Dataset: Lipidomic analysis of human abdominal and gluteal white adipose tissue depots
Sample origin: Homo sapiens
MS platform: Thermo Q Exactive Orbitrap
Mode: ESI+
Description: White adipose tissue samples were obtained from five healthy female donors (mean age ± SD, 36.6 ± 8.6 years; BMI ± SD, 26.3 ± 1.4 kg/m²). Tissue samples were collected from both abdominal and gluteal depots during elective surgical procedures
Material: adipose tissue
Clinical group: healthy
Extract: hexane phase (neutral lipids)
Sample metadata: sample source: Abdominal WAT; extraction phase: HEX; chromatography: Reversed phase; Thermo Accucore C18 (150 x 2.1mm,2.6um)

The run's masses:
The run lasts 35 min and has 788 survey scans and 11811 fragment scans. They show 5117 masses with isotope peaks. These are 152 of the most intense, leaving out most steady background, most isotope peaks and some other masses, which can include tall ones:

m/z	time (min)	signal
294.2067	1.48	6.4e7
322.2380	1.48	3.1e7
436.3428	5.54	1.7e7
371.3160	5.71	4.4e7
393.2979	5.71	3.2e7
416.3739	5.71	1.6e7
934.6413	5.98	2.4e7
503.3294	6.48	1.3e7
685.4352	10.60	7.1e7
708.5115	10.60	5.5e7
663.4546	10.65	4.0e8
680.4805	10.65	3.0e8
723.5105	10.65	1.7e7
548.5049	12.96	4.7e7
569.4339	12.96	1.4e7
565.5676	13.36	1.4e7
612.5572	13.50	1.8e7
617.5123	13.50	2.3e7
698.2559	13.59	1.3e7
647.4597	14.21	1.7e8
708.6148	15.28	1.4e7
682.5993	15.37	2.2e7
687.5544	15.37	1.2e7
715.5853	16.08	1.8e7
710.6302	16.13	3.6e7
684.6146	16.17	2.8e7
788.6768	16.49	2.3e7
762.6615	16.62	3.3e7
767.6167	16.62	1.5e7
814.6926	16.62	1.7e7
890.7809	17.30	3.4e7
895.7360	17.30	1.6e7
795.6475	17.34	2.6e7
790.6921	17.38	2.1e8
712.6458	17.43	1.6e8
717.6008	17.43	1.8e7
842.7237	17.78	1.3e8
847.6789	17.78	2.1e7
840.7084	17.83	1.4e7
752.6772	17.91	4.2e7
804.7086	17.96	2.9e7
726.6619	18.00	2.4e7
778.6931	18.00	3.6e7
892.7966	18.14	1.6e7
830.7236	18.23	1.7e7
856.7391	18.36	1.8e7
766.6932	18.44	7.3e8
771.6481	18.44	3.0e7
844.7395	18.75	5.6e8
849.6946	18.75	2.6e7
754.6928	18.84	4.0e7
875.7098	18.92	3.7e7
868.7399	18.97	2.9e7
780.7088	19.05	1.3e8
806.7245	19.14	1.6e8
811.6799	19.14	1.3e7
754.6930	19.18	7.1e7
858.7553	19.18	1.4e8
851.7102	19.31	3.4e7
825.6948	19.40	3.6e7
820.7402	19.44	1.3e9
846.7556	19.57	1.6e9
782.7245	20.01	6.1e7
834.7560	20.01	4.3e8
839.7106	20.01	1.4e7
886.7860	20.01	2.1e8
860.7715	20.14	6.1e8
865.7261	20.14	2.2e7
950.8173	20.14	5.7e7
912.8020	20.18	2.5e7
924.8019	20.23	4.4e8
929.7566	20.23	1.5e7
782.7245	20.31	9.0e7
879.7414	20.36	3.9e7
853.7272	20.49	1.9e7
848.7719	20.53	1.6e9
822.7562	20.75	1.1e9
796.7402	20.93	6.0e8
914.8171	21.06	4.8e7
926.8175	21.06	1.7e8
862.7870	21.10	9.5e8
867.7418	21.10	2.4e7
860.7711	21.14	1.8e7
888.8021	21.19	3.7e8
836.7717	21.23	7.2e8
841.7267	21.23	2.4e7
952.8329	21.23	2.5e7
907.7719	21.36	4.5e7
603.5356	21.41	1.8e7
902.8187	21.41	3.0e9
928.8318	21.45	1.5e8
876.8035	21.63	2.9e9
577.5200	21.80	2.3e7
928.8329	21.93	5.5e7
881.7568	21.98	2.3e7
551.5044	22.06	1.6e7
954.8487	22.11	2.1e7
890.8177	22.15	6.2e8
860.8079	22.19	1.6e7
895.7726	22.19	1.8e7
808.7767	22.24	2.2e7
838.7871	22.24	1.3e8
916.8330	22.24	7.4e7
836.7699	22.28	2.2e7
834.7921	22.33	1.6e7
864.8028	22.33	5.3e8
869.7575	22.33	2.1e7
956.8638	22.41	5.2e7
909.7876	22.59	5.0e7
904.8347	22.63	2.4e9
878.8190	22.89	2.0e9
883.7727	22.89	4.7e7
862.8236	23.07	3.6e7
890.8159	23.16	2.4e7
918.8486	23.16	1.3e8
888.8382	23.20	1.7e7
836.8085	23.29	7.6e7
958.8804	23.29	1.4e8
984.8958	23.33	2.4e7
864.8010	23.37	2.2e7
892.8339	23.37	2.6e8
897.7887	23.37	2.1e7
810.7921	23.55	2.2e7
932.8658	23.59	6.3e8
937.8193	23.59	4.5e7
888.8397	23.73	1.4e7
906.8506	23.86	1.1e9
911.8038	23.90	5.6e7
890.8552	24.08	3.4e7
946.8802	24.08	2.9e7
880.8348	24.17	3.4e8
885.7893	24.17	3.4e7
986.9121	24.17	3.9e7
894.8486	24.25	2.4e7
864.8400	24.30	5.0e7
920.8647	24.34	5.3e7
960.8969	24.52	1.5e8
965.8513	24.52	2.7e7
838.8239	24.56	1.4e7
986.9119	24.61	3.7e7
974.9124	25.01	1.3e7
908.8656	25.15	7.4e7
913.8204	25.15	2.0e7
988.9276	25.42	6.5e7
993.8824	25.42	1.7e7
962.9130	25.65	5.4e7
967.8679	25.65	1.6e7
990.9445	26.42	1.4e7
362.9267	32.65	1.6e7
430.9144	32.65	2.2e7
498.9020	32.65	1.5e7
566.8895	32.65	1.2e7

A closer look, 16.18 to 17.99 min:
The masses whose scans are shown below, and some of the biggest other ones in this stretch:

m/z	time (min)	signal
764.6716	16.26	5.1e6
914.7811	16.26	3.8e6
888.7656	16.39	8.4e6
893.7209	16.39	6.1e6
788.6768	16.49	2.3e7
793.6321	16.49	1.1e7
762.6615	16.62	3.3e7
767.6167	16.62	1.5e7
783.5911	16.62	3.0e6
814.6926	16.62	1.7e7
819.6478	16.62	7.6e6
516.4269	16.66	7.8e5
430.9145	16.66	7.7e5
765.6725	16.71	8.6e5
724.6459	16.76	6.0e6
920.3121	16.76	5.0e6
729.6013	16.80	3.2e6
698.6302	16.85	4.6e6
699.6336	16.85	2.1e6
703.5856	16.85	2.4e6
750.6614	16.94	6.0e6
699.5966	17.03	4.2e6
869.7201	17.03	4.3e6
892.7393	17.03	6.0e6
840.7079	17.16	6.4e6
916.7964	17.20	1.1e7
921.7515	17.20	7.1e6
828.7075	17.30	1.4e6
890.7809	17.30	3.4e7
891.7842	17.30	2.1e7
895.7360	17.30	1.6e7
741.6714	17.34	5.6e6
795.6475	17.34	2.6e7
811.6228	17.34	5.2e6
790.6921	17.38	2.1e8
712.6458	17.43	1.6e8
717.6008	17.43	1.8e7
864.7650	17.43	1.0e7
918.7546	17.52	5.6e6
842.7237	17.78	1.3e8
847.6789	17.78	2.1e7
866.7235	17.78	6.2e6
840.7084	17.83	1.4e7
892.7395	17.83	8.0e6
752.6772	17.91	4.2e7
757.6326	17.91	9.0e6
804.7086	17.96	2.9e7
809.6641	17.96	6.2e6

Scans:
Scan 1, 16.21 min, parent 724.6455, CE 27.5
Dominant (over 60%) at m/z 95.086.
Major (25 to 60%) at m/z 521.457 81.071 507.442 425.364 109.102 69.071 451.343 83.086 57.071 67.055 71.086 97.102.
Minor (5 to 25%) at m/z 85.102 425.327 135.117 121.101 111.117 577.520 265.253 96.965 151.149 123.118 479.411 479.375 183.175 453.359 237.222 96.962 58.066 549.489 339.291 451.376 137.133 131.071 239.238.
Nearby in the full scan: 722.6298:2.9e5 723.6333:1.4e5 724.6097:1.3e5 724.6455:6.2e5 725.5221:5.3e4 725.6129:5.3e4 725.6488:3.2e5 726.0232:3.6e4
triacylglycerol; TG 41:1; C44H82O6; [M+NH4]+. Only the total of carbons and double bonds is known.
Peak formulas, by exact mass:
  57.071 C4H9+
  58.066 C3H8N+
  67.055 C5H7+
  69.071 C5H9+
  71.086 C5H11+
  81.071 C6H9+
  83.086 C6H11+
  85.102 C6H13+
  95.086 C7H11+
  97.102 C7H13+
  109.102 C8H13+
  111.117 C8H15+
  131.071 C6H11O3+
  137.133 C10H17+
  151.149 C11H19+
  183.175 C12H23O+
  237.222 C16H29O+
  239.238 C16H31O+
  265.253 C18H33O+
  339.291 C21H39O3+
  425.327 C25H45O5+
  425.364 C26H49O4+
  453.359 C27H49O5+
  479.411 C30H55O4+
  507.442 C32H59O4+
  521.457 C33H61O4+
  549.489 C35H65O4+ (loss of C9H21NO2)
  577.520 C37H69O4+ (loss of C7H17NO2)

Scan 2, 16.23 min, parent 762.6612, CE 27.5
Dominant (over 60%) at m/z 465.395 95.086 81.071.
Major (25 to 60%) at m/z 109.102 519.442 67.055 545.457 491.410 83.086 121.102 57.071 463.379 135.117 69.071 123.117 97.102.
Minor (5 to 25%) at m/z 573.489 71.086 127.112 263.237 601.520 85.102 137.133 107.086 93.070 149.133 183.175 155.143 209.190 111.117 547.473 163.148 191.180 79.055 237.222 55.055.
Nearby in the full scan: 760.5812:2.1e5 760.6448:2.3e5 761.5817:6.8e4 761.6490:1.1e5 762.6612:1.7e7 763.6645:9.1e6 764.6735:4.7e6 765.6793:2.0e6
triacylglycerol; TG 44:3; C47H84O6; [M+NH4]+. Sum composition; the individual chains are not resolved.
Peak formulas, by exact mass:
  55.055 C4H7+
  57.071 C4H9+
  67.055 C5H7+
  69.071 C5H9+
  71.086 C5H11+
  79.055 C6H7+
  81.071 C6H9+
  83.086 C6H11+
  85.102 C6H13+
  93.070 C7H9+
  95.086 C7H11+
  97.102 C7H13+
  107.086 C8H11+
  109.102 C8H13+
  111.117 C8H15+
  127.112 C8H15O+
  137.133 C10H17+
  149.133 C11H17+
  155.143 C10H19O+
  163.148 C12H19+
  183.175 C12H23O+
  191.180 C14H23+
  209.190 C14H25O+
  237.222 C16H29O+
  263.237 C18H31O+
  463.379 C29H51O4+
  465.395 C29H53O4+
  491.410 C31H55O4+
  519.442 C33H59O4+
  545.457 C35H61O4+
  573.489 C37H65O4+ (loss of C10H23NO2)
  601.520 C39H69O4+ (loss of C8H19NO2)

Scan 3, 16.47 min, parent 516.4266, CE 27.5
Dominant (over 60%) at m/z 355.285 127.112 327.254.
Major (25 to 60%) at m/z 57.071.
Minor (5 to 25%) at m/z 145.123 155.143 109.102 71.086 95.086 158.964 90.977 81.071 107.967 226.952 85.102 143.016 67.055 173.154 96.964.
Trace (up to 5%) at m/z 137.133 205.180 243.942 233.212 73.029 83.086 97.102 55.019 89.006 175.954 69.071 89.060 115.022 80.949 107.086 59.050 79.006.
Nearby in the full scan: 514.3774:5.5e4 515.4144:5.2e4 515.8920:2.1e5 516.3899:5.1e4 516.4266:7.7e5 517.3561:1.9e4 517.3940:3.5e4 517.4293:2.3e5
Ion formula C29H58NO6+; adduct and structure open. Class: Glycerolipids.
Peak formulas, by exact mass:
  57.071 C4H9+
  67.055 C5H7+
  71.086 C5H11+
  81.071 C6H9+
  85.102 C6H13+
  95.086 C7H11+
  109.102 C8H13+
  127.112 C8H15O+
  137.133 C10H17+
  145.123 C8H17O2+
  155.143 C10H19O+
  173.154 C10H21O2+
  205.180 C11H25O3+
  327.254 C19H35O4+ (loss of C10H23NO2)

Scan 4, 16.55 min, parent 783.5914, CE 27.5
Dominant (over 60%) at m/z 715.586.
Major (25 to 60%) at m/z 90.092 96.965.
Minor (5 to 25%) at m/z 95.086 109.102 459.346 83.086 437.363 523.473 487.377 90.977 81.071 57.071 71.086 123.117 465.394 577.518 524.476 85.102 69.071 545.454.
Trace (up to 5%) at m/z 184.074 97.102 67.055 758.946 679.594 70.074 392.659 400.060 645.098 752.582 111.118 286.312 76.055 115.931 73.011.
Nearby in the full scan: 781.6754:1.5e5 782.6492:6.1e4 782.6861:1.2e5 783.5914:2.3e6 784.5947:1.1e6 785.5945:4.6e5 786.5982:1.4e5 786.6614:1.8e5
This mass peaks at the same time as that of scan 2, and the two masses fit one molecule, C47H84O6, as [M+NH4]+ there and [M+K]+ here. The ion is then C47H84KO6+.

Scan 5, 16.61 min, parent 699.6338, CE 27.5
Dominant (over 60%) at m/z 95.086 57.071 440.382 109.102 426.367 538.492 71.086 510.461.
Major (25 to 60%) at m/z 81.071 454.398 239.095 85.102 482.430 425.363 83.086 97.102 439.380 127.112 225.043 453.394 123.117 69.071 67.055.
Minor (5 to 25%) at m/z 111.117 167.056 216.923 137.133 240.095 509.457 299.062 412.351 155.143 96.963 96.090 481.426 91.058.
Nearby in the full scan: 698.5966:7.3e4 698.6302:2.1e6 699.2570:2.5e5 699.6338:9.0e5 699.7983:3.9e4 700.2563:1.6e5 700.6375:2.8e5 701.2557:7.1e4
Best ion formula, uncertain: C42H84NO6+.

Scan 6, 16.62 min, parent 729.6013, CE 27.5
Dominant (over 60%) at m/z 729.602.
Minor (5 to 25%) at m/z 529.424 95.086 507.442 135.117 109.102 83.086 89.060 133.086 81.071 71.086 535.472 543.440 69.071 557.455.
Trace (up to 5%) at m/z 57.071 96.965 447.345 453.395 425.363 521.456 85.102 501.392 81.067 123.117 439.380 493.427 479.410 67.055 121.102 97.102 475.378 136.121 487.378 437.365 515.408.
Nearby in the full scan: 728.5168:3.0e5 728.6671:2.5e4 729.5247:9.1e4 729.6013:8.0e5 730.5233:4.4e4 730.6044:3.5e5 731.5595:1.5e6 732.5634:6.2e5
This mass peaks at the same time as that of scan 1, and the two masses fit one molecule, C44H82O6, as [M+NH4]+ there and [M+Na]+ here. The ion is then C44H82NaO6+.
Peak formulas, by exact mass:
  57.071 C4H9+
  67.055 C5H7+
  69.071 C5H9+
  71.086 C5H11+
  81.071 C6H9+
  83.086 C6H11+
  85.102 C6H13+
  95.086 C7H11+
  97.102 C7H13+
  109.102 C8H13+
  425.363 C24H50NaO4+
  437.365 C27H49O4+
  439.380 C27H51O4+
  475.378 C28H52NaO4+
  479.410 C28H56NaO4+
  487.378 C29H52NaO4+
  493.427 C31H57O4+
  501.392 C30H54NaO4+
  515.408 C31H56NaO4+
  521.456 C31H62NaO4+
  529.424 C32H58NaO4+
  535.472 C32H64NaO4+ (loss of C12H18O2)
  543.440 C33H60NaO4+ (loss of C11H22O2)
  557.455 C34H62NaO4+ (loss of C10H20O2)
  729.602 precursor

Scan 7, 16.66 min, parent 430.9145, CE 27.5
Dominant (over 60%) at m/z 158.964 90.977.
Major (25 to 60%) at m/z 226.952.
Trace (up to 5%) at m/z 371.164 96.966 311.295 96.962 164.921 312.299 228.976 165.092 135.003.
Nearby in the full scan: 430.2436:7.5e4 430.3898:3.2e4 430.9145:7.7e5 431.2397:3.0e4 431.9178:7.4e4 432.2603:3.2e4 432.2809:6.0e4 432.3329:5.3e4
Likely salt cluster ion.

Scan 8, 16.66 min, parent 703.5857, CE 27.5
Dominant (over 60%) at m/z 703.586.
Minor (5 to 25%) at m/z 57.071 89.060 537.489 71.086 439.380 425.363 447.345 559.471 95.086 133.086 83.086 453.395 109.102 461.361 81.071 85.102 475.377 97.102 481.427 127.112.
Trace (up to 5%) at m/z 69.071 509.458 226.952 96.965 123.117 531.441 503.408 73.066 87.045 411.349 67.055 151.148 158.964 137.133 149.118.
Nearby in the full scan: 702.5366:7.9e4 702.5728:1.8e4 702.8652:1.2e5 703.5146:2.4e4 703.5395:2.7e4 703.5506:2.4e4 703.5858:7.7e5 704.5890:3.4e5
Best ion formula, uncertain: C42H80NaO6+.
Peak formulas, by exact mass:
  57.071 C4H9+
  67.055 C5H7+
  69.071 C5H9+
  71.086 C5H11+
  73.066 C4H9O+
  81.071 C6H9+
  83.086 C6H11+
  85.102 C6H13+
  87.045 C4H7O2+
  95.086 C7H11+
  97.102 C7H13+
  109.102 C8H13+
  127.112 C8H15O+
  137.133 C10H17+
  149.118 C7H17O3+
  151.148 C11H19+
  411.349 C25H47O4+
  447.345 C26H48NaO4+
  475.377 C28H52NaO4+
  503.408 C30H56NaO4+
  531.441 C32H60NaO4+ (loss of C10H20O2)
  559.471 C34H64NaO4+ (loss of C8H16O2)
  703.586 precursor

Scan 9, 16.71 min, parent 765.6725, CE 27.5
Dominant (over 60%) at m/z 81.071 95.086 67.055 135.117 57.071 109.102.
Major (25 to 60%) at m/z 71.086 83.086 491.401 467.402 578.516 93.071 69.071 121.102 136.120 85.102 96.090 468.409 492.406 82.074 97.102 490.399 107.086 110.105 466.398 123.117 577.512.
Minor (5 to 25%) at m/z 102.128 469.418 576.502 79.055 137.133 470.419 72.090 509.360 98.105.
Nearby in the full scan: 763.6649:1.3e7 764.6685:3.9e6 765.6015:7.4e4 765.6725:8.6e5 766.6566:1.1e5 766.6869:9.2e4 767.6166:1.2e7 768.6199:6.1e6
Ion formula C46H89N2O6+; adduct and structure open. Another ion of the same compound would help confirm this.
Peak formulas, by exact mass:
  57.071 C4H9+
  67.055 C5H7+
  69.071 C5H9+
  71.086 C5H11+
  79.055 C6H7+
  81.071 C6H9+
  83.086 C6H11+
  85.102 C6H13+
  93.071 C7H9+
  95.086 C7H11+
  97.102 C7H13+
  102.128 C6H16N+
  107.086 C8H11+
  109.102 C8H13+
  137.133 C10H17+
  491.401 C30H53NO4+•
  492.406 C30H54NO4+
  576.502 C36H66NO4+ (loss of C10H23NO2)
  578.516 C36H68NO4+ (loss of C10H21NO2)

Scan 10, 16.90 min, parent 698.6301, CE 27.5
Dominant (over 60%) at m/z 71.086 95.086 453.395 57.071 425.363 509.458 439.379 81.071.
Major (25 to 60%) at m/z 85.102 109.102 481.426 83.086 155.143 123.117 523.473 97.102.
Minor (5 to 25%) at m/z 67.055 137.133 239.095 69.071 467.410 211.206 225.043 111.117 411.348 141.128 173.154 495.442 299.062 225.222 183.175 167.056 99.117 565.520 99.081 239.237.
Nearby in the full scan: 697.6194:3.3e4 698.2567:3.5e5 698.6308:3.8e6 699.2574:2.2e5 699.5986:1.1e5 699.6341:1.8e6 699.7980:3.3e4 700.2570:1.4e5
Lipid: TG 39:0 (C42H80O6, [M+NH4]+).
Peak formulas, by exact mass:
  57.071 C4H9+
  67.055 C5H7+
  69.071 C5H9+
  71.086 C5H11+
  81.071 C6H9+
  83.086 C6H11+
  85.102 C6H13+
  95.086 C7H11+
  97.102 C7H13+
  99.081 C6H11O+
  99.117 C7H15+
  109.102 C8H13+
  111.117 C8H15+
  137.133 C10H17+
  141.128 C9H17O+
  155.143 C10H19O+
  167.056 C5H11O6+
  173.154 C10H21O2+
  183.175 C12H23O+
  211.206 C14H27O+
  225.222 C15H29O+
  239.237 C16H31O+
  411.348 C25H47O4+
  425.363 C26H49O4+
  439.379 C27H51O4+
  453.395 C28H53O4+
  467.410 C29H55O4+
  481.426 C30H57O4+
  495.442 C31H59O4+
  509.458 C32H61O4+ (loss of C10H23NO2)
  523.473 C33H63O4+ (loss of C9H21NO2)
  565.520 C36H69O4+ (loss of C6H15NO2)

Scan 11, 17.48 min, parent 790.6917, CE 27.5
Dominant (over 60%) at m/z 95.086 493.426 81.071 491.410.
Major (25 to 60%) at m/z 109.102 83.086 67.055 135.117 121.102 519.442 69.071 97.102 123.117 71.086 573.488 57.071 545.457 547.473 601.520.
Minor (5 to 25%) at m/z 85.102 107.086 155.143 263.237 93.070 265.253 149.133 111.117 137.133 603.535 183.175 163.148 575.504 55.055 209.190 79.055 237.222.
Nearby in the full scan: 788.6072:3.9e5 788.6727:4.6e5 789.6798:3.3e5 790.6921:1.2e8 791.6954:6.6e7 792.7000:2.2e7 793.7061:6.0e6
Lipid: TG 46:3 (C49H88O6, [M+NH4]+). Sum composition; the individual chains are not resolved.
Peak formulas, by exact mass:
  55.055 C4H7+
  57.071 C4H9+
  67.055 C5H7+
  69.071 C5H9+
  71.086 C5H11+
  79.055 C6H7+
  81.071 C6H9+
  83.086 C6H11+
  85.102 C6H13+
  93.070 C7H9+
  95.086 C7H11+
  97.102 C7H13+
  107.086 C8H11+
  109.102 C8H13+
  111.117 C8H15+
  137.133 C10H17+
  149.133 C11H17+
  155.143 C10H19O+
  163.148 C12H19+
  183.175 C12H23O+
  209.190 C14H25O+
  237.222 C16H29O+
  491.410 C31H55O4+
  493.426 C31H57O4+
  519.442 C33H59O4+
  545.457 C35H61O4+
  547.473 C35H63O4+
  575.504 C37H67O4+

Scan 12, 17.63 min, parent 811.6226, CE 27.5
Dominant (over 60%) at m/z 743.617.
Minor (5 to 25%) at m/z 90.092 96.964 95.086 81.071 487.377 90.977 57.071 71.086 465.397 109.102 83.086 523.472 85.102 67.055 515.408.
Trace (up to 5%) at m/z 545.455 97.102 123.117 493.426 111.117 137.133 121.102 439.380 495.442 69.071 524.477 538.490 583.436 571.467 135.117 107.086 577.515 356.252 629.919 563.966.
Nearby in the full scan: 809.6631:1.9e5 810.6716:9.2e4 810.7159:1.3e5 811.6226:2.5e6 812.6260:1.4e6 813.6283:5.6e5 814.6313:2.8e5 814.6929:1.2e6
Elutes with scan 11, and together they fit one molecule, C49H88O6, as [M+NH4]+ there and [M+K]+ here. That would make the ion C49H88KO6+.

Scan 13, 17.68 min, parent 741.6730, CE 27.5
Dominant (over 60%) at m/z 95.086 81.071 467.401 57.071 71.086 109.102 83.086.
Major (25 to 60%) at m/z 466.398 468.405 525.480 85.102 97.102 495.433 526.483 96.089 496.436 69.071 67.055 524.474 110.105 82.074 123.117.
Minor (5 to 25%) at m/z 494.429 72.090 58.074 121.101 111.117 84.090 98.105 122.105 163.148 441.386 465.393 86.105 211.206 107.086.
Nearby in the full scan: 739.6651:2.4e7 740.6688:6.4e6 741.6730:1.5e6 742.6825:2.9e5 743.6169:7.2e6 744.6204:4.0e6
Low-mass fragments fit 111.117 C8H15+, 109.102 C8H13+, 107.086 C8H11+, 97.102 C7H13+, 95.086 C7H11+, 85.102 C6H13+, 83.086 C6H11+, 81.071 C6H9+, 71.086 C5H11+, 69.071 C5H9+, 67.055 C5H7+. Formula: undetermined. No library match.

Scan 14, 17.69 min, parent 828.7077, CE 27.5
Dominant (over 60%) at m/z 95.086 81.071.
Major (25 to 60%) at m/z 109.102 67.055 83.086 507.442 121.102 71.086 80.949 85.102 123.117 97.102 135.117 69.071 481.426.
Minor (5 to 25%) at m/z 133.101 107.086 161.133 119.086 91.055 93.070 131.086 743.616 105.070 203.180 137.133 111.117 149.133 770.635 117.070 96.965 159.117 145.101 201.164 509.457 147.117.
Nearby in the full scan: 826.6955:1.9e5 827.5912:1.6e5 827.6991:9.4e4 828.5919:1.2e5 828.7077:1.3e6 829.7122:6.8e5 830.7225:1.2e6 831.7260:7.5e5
Best ion formula, uncertain: C52H94NO6+.
Peak formulas, by exact mass:
  67.055 C5H7+
  69.071 C5H9+
  71.086 C5H11+
  81.071 C6H9+
  83.086 C6H11+
  85.102 C6H13+
  91.055 C7H7+
  93.070 C7H9+
  95.086 C7H11+
  97.102 C7H13+
  105.070 C8H9+
  107.086 C8H11+
  109.102 C8H13+
  111.117 C8H15+
  117.070 C9H9+
  119.086 C9H11+
  131.086 C10H11+
  133.101 C10H13+
  137.133 C10H17+
  145.101 C11H13+
  147.117 C11H15+
  149.133 C11H17+
  159.117 C12H15+
  161.133 C12H17+
  201.164 C15H21+
  203.180 C15H23+
  481.426 C30H57O4+
  507.442 C32H59O4+
  770.635 C48H84NO6+ (loss of C4H10)

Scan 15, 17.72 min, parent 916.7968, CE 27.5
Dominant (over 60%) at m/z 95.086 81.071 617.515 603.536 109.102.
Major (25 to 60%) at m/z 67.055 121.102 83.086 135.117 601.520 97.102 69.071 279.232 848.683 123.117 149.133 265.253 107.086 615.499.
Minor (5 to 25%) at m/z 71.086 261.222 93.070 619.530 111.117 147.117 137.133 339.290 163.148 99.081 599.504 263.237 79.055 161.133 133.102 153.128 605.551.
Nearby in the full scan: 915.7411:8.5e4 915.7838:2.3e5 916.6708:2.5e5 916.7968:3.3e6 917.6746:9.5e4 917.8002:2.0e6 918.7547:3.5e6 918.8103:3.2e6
Best ion formula, uncertain: C57H106NO7+.
Peak formulas, by exact mass:
  67.055 C5H7+
  69.071 C5H9+
  71.086 C5H11+
  79.055 C6H7+
  81.071 C6H9+
  83.086 C6H11+
  93.070 C7H9+
  95.086 C7H11+
  97.102 C7H13+
  99.081 C6H11O+
  107.086 C8H11+
  109.102 C8H13+
  111.117 C8H15+
  133.102 C10H13+
  137.133 C10H17+
  147.117 C11H15+
  149.133 C11H17+
  153.128 C10H17O+
  161.133 C12H17+
  163.148 C12H19+
  261.222 C18H29O+
  263.237 C18H31O+
  265.253 C18H33O+
  599.504 C39H67O4+
  601.520 C39H69O4+
  603.536 C39H71O4+
  615.499 C39H67O5+

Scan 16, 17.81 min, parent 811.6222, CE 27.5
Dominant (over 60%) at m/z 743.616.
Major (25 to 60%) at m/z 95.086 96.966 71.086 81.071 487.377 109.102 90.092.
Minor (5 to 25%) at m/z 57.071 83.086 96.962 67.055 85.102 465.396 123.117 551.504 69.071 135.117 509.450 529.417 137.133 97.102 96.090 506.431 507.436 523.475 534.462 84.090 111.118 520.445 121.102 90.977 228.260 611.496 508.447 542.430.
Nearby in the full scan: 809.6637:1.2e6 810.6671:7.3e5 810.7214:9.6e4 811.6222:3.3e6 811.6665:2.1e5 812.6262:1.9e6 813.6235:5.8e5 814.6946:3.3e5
This mass peaks at the same time as that of scan 11, and together they fit one molecule, C49H88O6, as [M+NH4]+ there and [M+K]+ here. That would make the ion C49H88KO6+.
Peak formulas, by exact mass:
  57.071 C4H9+
  67.055 C5H7+
  69.071 C5H9+
  71.086 C5H11+
  81.071 C6H9+
  83.086 C6H11+
  85.102 C6H13+
  95.086 C7H11+
  97.102 C7H13+
  109.102 C8H13+
  111.118 C8H15+
  137.133 C10H17+
  465.396 C29H53O4+
  507.436 C34H60K+
  509.450 C34H62K+
  523.475 C33H63O4+
  551.504 C35H67O4+

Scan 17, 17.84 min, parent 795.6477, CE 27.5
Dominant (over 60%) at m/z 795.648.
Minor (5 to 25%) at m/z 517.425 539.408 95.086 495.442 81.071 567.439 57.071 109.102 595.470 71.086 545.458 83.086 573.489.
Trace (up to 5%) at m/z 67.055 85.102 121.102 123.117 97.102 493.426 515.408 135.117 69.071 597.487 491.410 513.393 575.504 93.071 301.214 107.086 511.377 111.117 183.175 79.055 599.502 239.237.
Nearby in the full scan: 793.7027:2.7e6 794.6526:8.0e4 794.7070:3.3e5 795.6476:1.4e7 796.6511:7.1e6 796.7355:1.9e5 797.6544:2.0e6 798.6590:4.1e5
This mass peaks at the same time as that of scan 11, and together they fit one molecule, C49H88O6, as [M+NH4]+ there and [M+Na]+ here. So this ion is probably C49H88NaO6+.
Peak formulas, by exact mass:
  57.071 C4H9+
  67.055 C5H7+
  69.071 C5H9+
  71.086 C5H11+
  79.055 C6H7+
  81.071 C6H9+
  83.086 C6H11+
  85.102 C6H13+
  93.071 C7H9+
  95.086 C7H11+
  97.102 C7H13+
  107.086 C8H11+
  109.102 C8H13+
  111.117 C8H15+
  183.175 C12H23O+
  239.237 C16H31O+
  301.214 C18H30NaO2+
  511.377 C31H52NaO4+
  513.393 C31H54NaO4+
  515.408 C31H56NaO4+
  517.425 C31H58NaO4+
  539.408 C33H56NaO4+
  575.504 C35H68NaO4+
  595.470 C37H64NaO4+
  597.487 C37H66NaO4+ (loss of C12H22O2)
  599.502 C37H68NaO4+ (loss of C12H20O2)
  795.648 precursor

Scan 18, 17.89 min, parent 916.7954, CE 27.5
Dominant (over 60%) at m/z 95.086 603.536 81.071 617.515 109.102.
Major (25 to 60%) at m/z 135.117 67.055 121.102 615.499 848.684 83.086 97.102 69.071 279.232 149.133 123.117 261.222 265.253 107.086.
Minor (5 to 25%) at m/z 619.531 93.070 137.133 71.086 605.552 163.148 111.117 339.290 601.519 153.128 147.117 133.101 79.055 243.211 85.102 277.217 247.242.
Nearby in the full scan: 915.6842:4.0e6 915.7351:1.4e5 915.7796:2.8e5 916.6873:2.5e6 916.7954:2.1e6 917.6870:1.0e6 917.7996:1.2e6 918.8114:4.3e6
Best ion formula, uncertain: C57H106NO7+. The spectrum may be mixed.
Peak formulas, by exact mass:
  67.055 C5H7+
  69.071 C5H9+
  71.086 C5H11+
  79.055 C6H7+
  81.071 C6H9+
  83.086 C6H11+
  85.102 C6H13+
  93.070 C7H9+
  95.086 C7H11+
  97.102 C7H13+
  107.086 C8H11+
  109.102 C8H13+
  111.117 C8H15+
  133.101 C10H13+
  137.133 C10H17+
  147.117 C11H15+
  149.133 C11H17+
  153.128 C10H17O+
  163.148 C12H19+
  243.211 C18H27+
  261.222 C18H29O+
  277.217 C18H29O2+
  279.232 C18H31O2+
  339.290 C21H39O3+
  603.536 C39H71O4+
  605.552 C39H73O4+
  615.499 C39H67O5+
  619.531 C39H71O5+

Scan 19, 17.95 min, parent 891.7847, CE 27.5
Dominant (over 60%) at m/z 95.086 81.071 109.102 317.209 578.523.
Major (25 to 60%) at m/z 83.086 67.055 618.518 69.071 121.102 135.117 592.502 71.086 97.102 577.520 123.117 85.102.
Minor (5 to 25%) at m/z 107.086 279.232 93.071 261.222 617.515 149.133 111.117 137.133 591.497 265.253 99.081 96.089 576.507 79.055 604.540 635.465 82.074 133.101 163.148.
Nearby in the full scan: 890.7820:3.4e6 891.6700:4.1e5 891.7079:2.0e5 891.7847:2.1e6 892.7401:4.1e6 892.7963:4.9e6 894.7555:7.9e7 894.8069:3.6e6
Best ion formula, uncertain: C55H104NO7+.

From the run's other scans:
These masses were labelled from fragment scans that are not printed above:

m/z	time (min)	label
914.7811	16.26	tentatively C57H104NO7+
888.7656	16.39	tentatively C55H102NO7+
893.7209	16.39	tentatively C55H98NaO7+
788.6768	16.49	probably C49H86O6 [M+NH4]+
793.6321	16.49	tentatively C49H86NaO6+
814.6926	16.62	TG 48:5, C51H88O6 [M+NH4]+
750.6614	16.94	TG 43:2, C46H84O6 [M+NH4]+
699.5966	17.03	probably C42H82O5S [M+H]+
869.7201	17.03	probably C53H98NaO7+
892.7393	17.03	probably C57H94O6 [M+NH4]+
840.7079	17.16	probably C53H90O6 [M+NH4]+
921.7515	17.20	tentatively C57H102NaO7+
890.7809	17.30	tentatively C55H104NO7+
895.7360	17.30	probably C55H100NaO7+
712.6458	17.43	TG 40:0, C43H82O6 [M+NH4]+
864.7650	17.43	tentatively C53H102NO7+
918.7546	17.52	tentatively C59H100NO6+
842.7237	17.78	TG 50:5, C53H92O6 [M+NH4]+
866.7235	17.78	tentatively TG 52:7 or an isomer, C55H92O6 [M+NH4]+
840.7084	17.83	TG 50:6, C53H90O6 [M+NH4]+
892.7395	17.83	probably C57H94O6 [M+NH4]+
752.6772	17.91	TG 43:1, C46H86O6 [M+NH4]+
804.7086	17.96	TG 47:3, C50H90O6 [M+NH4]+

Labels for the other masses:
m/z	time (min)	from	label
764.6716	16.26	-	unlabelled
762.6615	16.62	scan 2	TG 44:3, C47H84O6 [M+NH4]+
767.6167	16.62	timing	probably [M+Na]+ of the molecule that gives 762.6615 (TG 44:3)
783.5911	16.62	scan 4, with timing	probably [M+K]+ of the molecule that gives 762.6615 (TG 44:3)
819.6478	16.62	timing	probably [M+Na]+ of the molecule that gives 814.6926 (TG 48:5)
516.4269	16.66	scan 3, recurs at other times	C29H58NO6+ (perhaps background, or a peak's tail)
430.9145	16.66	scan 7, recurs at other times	probably a salt cluster ion (perhaps background, or a peak's tail)
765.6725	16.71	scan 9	probably C46H89N2O6+
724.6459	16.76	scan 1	TG 41:1, C44H82O6 [M+NH4]+
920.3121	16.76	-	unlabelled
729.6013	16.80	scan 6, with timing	probably [M+Na]+ of the molecule that gives 724.6459 (TG 41:1)
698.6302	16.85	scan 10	TG 39:0, C42H80O6 [M+NH4]+
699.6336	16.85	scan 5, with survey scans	probably an isotope peak of 698.6302
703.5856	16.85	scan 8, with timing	probably [M+Na]+ of the molecule that gives 698.6302 (TG 39:0)
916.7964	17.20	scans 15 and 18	tentatively C57H106NO7+
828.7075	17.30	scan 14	tentatively C52H94NO6+
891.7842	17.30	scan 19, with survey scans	probably an isotope peak of 890.7809
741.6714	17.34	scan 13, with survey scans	probably an isotope peak of 738.6615
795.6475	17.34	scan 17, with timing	probably [M+Na]+ of the molecule that gives 790.6921 (TG 46:3)
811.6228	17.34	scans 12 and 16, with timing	probably [M+K]+ of the molecule that gives 790.6921 (TG 46:3)
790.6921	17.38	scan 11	TG 46:3, C49H88O6 [M+NH4]+
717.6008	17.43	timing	probably [M+Na]+ of the molecule that gives 712.6458 (TG 40:0)
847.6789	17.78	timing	probably [M+Na]+ of the molecule that gives 842.7237 (TG 50:5)
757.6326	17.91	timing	probably [M+Na]+ of the molecule that gives 752.6772 (TG 43:1)
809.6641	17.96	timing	probably [M+Na]+ of the molecule that gives 804.7086 (TG 47:3)

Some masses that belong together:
- At 16.62 min, 3 masses probably come from one molecule, TG 44:3 (C47H84O6): 762.6615 [M+NH4]+, 767.6167 [M+Na]+ and 783.5911 [M+K]+.
- At 16.62 min, 2 masses probably come from one molecule, TG 48:5 (C51H88O6): 814.6926 [M+NH4]+ and 819.6478 [M+Na]+.
- At 16.76 min, 2 masses probably come from one molecule, TG 41:1 (C44H82O6): 724.6459 [M+NH4]+ and 729.6013 [M+Na]+.
- At 16.85 min, 2 masses probably come from one molecule, TG 39:0 (C42H80O6): 698.6302 [M+NH4]+ and 703.5856 [M+Na]+.
- At 17.38 min, 3 masses probably come from one molecule, TG 46:3 (C49H88O6): 790.6921 [M+NH4]+, 795.6475 [M+Na]+ and 811.6228 [M+K]+.
- At 17.43 min, 2 masses probably come from one molecule, TG 40:0 (C43H82O6): 712.6458 [M+NH4]+ and 717.6008 [M+Na]+.
- At 17.78 min, 2 masses probably come from one molecule, TG 50:5 (C53H92O6): 842.7237 [M+NH4]+ and 847.6789 [M+Na]+.
- At 17.91 min, 2 masses probably come from one molecule, TG 43:1 (C46H86O6): 752.6772 [M+NH4]+ and 757.6326 [M+Na]+.
- At 17.96 min, 2 masses probably come from one molecule, TG 47:3 (C50H90O6): 804.7086 [M+NH4]+ and 809.6641 [M+Na]+.